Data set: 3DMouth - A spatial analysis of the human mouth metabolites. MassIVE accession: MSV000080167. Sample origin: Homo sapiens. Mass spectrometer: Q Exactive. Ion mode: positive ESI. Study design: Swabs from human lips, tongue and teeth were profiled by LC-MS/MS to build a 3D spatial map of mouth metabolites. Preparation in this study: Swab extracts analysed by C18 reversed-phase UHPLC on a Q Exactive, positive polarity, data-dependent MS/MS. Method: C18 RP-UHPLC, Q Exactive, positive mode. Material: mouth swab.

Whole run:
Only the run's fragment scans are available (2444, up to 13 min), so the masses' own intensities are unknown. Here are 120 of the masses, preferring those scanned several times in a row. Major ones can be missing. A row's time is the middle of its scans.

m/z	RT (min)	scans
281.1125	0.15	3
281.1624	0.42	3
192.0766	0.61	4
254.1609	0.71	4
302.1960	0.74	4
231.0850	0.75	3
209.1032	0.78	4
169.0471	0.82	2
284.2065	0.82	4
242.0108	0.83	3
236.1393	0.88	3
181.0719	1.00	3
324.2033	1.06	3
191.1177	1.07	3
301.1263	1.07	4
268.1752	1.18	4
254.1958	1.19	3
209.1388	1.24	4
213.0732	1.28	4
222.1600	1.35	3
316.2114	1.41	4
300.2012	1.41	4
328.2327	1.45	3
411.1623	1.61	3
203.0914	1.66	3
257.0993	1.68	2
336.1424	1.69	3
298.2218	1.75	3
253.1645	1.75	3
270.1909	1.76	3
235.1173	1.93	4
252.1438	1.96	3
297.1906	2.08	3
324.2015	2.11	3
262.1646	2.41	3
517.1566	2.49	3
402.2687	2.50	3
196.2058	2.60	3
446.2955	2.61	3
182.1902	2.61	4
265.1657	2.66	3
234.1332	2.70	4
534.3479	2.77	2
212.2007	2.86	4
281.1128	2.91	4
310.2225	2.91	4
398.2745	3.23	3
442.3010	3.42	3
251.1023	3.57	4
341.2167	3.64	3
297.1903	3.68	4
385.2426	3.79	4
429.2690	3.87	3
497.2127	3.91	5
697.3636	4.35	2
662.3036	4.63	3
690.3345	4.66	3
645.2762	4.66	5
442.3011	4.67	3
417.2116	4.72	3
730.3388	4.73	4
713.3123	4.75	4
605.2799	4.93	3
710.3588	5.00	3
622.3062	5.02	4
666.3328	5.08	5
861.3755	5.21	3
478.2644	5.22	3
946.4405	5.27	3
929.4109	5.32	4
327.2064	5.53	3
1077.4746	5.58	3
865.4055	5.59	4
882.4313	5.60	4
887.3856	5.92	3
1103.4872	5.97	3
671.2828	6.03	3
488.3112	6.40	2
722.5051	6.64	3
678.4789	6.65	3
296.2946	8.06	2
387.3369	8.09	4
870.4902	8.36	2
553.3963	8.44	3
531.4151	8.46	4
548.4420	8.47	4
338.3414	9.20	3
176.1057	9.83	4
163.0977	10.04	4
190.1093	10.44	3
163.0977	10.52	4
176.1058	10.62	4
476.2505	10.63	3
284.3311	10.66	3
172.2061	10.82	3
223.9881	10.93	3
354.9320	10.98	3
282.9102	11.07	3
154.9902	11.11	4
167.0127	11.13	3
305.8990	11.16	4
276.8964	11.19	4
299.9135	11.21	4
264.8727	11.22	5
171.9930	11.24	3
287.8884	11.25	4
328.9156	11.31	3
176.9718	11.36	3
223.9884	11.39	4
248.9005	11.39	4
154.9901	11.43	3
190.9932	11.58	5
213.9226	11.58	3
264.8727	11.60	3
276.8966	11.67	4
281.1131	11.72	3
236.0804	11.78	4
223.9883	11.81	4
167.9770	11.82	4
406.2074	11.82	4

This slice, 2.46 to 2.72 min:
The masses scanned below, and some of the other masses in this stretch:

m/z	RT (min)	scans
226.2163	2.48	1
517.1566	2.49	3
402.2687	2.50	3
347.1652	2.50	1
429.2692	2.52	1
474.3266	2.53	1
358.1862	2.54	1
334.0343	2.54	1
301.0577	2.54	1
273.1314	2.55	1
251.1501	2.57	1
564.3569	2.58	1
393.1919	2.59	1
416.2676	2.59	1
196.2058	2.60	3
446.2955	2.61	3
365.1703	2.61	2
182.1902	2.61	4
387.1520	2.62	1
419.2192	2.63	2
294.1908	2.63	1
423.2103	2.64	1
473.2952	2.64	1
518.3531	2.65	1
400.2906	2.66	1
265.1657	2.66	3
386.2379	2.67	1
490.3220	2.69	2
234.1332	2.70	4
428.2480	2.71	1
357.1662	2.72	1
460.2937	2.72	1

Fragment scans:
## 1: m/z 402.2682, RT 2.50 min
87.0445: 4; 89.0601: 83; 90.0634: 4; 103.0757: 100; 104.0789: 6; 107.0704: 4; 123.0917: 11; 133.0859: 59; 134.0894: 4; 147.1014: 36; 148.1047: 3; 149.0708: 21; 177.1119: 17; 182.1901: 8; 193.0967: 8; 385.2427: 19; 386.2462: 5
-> Likely COCCOCCOCCOCCOCCOCCOCCOCCO (C17H36O9, [M+NH4]+). (p = 0.76). Class: Organooxygen compounds.
Possible structures for C17H36O9 [M+NH4]+ (probability): COCCOCCOCCOCCOCCOCCOCCOCCO (76%); none of these (24%)
Peak assignments: 385.2427: C17H37O9+; 182.1901: C12H24N+; 177.1119: C8H17O4+; 147.1014: C7H15O3+ (piece *CCOCCOCCOC); 107.0704: C4H11O3+ (piece *OCCOCCO); 103.0757: C5H11O2+ (piece *CCOCCOC); 89.0601: C4H9O2+

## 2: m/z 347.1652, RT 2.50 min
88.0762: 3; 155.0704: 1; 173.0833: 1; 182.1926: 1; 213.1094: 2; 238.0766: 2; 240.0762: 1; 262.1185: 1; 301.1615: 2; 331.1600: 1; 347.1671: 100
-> Ion formula probably C14H28NaO8+. This ion alone may not settle the call.

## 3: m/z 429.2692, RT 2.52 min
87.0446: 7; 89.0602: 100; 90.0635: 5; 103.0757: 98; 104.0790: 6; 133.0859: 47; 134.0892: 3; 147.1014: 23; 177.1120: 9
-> Likely nonaethylene glycol monomethyl ether, COCCOCCOCCOCCOCCOCCOCCOCCOCCO (C19H40O10, [M+H]+). (p = 0.76). Class: Organooxygen compounds.
Possible structures for C19H40O10 [M+H]+ (probability): nonaethylene glycol monomethyl ether, COCCOCCOCCOCCOCCOCCOCCOCCOCCO (76%); none of these (24%)
Peak assignments: 177.1120: C8H17O4+; 147.1014: C7H15O3+ (piece *CCOCCOCCOC); 103.0757: C5H11O2+ (piece *CCOCCOC); 89.0602: C4H9O2+; 87.0446: C4H7O2+

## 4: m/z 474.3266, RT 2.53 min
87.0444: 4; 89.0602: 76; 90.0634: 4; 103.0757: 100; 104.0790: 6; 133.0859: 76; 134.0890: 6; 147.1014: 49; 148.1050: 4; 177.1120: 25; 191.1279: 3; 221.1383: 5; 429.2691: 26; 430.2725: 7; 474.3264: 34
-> C21H48NO10+; most likely C21H44O10 as [M+NH4]+. No structure assigned. This scan alone may not settle the call. (p = 0.79).
Peak assignments: 474.3264: C21H48NO10+ (precursor); 429.2691: C19H41O10+; 221.1383: C10H21O5+; 177.1120: C8H17O4+; 147.1014: C7H15O3+; 103.0757: C5H11O2+; 89.0602: C4H9O2+; 87.0444: C4H7O2+

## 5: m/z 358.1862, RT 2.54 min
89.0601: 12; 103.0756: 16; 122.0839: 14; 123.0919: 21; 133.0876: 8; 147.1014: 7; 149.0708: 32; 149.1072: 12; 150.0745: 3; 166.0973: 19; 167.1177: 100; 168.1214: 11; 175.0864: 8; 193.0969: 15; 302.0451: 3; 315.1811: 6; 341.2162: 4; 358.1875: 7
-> C18H24N5O3+; most likely C18H23N5O3 as [M+H]+. No structure assigned. (p = 0.86).
Peak assignments: 358.1875: C18H24N5O3+ (precursor); 315.1811: C17H23N4O2+; 193.0969: C10H13N2O2+; 175.0864: C10H11N2O+; 167.1177: C9H15N2O+; 166.0973: C8H12N3O+; 149.1072: C9H13N2+; 149.0708: C8H9N2O+; 147.1014: C7H15O3+; 123.0919: C7H11N2+; 103.0756: C5H11O2+

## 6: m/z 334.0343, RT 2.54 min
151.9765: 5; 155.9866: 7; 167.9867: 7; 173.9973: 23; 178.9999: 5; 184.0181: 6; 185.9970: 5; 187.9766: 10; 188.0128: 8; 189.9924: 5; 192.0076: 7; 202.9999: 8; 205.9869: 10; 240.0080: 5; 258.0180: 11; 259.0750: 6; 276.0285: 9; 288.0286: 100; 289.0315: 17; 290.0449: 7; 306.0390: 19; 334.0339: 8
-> Probably not a sample metabolite as such: iron adduct ion, FeC11H18O8+. (p = 0.80)

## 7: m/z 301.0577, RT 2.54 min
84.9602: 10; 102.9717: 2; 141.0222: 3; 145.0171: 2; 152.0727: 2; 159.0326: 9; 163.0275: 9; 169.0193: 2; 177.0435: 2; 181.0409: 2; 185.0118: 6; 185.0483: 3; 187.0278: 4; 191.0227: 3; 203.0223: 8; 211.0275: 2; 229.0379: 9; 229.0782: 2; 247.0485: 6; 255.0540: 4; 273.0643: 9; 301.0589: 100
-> Likely metal adduct ion. (p = 0.79)

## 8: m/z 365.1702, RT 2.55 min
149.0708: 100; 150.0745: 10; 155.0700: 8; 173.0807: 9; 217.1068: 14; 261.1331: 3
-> C18H25N2O6+; most likely C18H24N2O6 as [M+H]+. No structure assigned. This scan alone may not settle the call. (p = 0.77).
Peak assignments: 217.1068: C10H17O5+; 149.0708: C8H9N2O+

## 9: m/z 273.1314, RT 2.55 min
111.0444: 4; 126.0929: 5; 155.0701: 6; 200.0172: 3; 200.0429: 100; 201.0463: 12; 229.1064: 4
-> C12H18N4NaO2+; most likely C12H18N4O2 as [M+Na]+. No structure assigned. This ion alone may not settle the call. (p = 0.83).
Peak assignments: 200.0429: C8H7N3NaO2+; 126.0929: C7H12NO+; 111.0444: C6H7O2+

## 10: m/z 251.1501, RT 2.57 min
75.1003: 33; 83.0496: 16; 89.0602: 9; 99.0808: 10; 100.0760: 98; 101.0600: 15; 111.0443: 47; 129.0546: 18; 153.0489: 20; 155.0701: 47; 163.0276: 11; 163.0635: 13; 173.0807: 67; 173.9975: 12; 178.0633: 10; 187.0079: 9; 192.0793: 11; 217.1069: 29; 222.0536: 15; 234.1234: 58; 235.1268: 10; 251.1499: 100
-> Appears at about the same time as scan 9, and the two masses fit one molecule, C12H18N4O2, as [M+Na]+ there and [M+H]+ here. The ion is then C12H19N4O2+.
Peak assignments: 251.1499: C12H19N4O2+ (precursor); 234.1234: C12H16N3O2+; 217.1069: C11H13N4O+; 192.0793: C9H10N3O2+; 178.0633: C8H8N3O2+; 111.0443: C6H7O2+; 101.0600: C5H9O2+; 100.0760: C5H10NO+; 99.0808: C6H11O+; 83.0496: C5H7O+

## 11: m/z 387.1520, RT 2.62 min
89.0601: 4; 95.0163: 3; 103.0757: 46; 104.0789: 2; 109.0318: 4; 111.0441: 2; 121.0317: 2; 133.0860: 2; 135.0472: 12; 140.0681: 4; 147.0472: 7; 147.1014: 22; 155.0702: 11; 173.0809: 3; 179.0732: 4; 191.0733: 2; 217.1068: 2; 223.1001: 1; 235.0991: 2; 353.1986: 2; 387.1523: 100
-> Elutes with scan 8, and the two masses fit one molecule, C18H24N2O6, as [M+H]+ there and [M+Na]+ here. The ion is then C18H24N2NaO6+.
Peak assignments: 387.1523: C18H24N2NaO6+ (precursor); 147.1014: C7H15O3+; 140.0681: C5H11NNaO2+; 103.0757: C5H11O2+; 89.0601: C4H9O2+

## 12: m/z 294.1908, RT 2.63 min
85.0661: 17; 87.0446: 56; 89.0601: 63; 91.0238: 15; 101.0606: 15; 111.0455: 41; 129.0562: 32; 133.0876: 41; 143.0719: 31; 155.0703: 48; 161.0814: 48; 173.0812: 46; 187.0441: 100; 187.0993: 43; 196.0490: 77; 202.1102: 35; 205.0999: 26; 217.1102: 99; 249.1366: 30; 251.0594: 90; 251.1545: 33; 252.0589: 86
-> Ion formula probably C13H28NO6+. This scan alone may not settle the call. Much of the strong signal is not assigned to this ion.

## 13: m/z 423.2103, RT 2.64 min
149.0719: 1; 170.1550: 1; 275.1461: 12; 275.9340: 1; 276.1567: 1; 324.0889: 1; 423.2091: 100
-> C19H32N2NaO7+; most likely C19H32N2O7 as [M+Na]+. No structure assigned. This ion alone may not settle the call. (p = 0.82).
Peak assignments: 423.2091: C19H32N2NaO7+ (precursor); 276.1567: C14H23NNaO3+; 275.1461: C11H24NaO6+; 170.1550: C10H20NO+; 149.0719: C8H9N2O+

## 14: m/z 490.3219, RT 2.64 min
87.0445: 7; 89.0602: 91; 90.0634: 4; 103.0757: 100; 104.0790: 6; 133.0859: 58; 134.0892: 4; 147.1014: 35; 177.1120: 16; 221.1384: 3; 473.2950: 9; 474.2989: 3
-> Likely COCCOCCOCCOCCOCCOCCOCCOCCOCCOCCO (C21H44O11, [M+NH4]+). (p = 0.75). Class: Organooxygen compounds.
Possible structures for C21H44O11 [M+NH4]+ (probability): COCCOCCOCCOCCOCCOCCOCCOCCOCCOCCO (75%); none of these (25%)
Peak assignments: 473.2950: C21H45O11+; 177.1120: C8H17O4+; 147.1014: C7H15O3+ (piece *CCOCCOCCOC); 103.0757: C5H11O2+ (piece *CCOCCOC); 89.0602: C4H9O2+; 87.0445: C4H7O2+

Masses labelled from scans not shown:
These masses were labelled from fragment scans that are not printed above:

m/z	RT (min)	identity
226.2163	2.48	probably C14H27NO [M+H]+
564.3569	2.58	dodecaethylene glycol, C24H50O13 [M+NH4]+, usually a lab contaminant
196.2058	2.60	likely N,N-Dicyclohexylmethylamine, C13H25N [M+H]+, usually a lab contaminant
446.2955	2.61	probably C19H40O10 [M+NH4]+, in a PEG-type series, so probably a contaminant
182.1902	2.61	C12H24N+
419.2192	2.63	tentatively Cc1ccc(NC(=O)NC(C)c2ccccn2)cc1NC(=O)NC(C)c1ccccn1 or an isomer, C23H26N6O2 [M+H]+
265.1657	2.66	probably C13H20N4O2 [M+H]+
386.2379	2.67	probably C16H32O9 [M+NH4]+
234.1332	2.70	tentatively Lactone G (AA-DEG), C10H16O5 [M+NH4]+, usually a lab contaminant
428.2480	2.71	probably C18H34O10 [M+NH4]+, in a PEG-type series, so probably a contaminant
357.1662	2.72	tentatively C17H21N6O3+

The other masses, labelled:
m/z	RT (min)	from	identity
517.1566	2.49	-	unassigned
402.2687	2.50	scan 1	likely COCCOCCOCCOCCOCCOCCOCCOCCO, C17H36O9 [M+NH4]+, usually a lab contaminant
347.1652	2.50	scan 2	tentatively C14H28NaO8+
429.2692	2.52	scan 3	likely nonaethylene glycol monomethyl ether, C19H40O10 [M+H]+, usually a lab contaminant
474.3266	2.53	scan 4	probably C21H44O10 [M+NH4]+, in a PEG-type series, so probably a contaminant
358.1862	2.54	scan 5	probably C18H23N5O3 [M+H]+
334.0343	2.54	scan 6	probably an iron adduct ion
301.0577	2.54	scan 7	probably a metal adduct ion
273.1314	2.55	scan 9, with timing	probably [M+Na]+ of the molecule that gives 251.1501 (C12H18N4O2)
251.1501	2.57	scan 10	probably C12H18N4O2 [M+H]+
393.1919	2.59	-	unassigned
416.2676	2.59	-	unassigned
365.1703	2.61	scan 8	probably C18H24N2O6 [M+H]+
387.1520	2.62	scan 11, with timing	probably [M+Na]+ of the molecule that gives 365.1703 (C18H24N2O6)
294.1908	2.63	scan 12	tentatively C13H28NO6+ (the spectrum may be mixed)
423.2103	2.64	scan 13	probably C19H32N2O7 [M+Na]+
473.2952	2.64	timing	probably [M+H]+ of the molecule that gives 490.3220 (likely COCCOCCOCCOCCOCCOCCOCCOCCOCCOCCO), usually a lab contaminant
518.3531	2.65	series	likely an ethoxylated polymer, one of a series 44.026 Da apart in neutral mass
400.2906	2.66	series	likely an ethoxylated polymer, one of a series 44.026 Da apart in neutral mass
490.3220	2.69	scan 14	likely COCCOCCOCCOCCOCCOCCOCCOCCOCCOCCO, C21H44O11 [M+NH4]+, usually a lab contaminant
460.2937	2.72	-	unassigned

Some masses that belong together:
- At 2.57 min, 2 masses probably come from one molecule, C12H18N4O2: 251.1501 [M+H]+ and 273.1314 [M+Na]+.
- At 2.61 min, 2 masses probably come from one molecule, C18H24N2O6: 365.1703 [M+H]+ and 387.1520 [M+Na]+.
- At 2.69 min, 2 masses probably come from one molecule, likely COCCOCCOCCOCCOCCOCCOCCOCCOCCOCCO (C21H44O11), usually a lab contaminant: 490.3220 [M+NH4]+ and 473.2952 [M+H]+.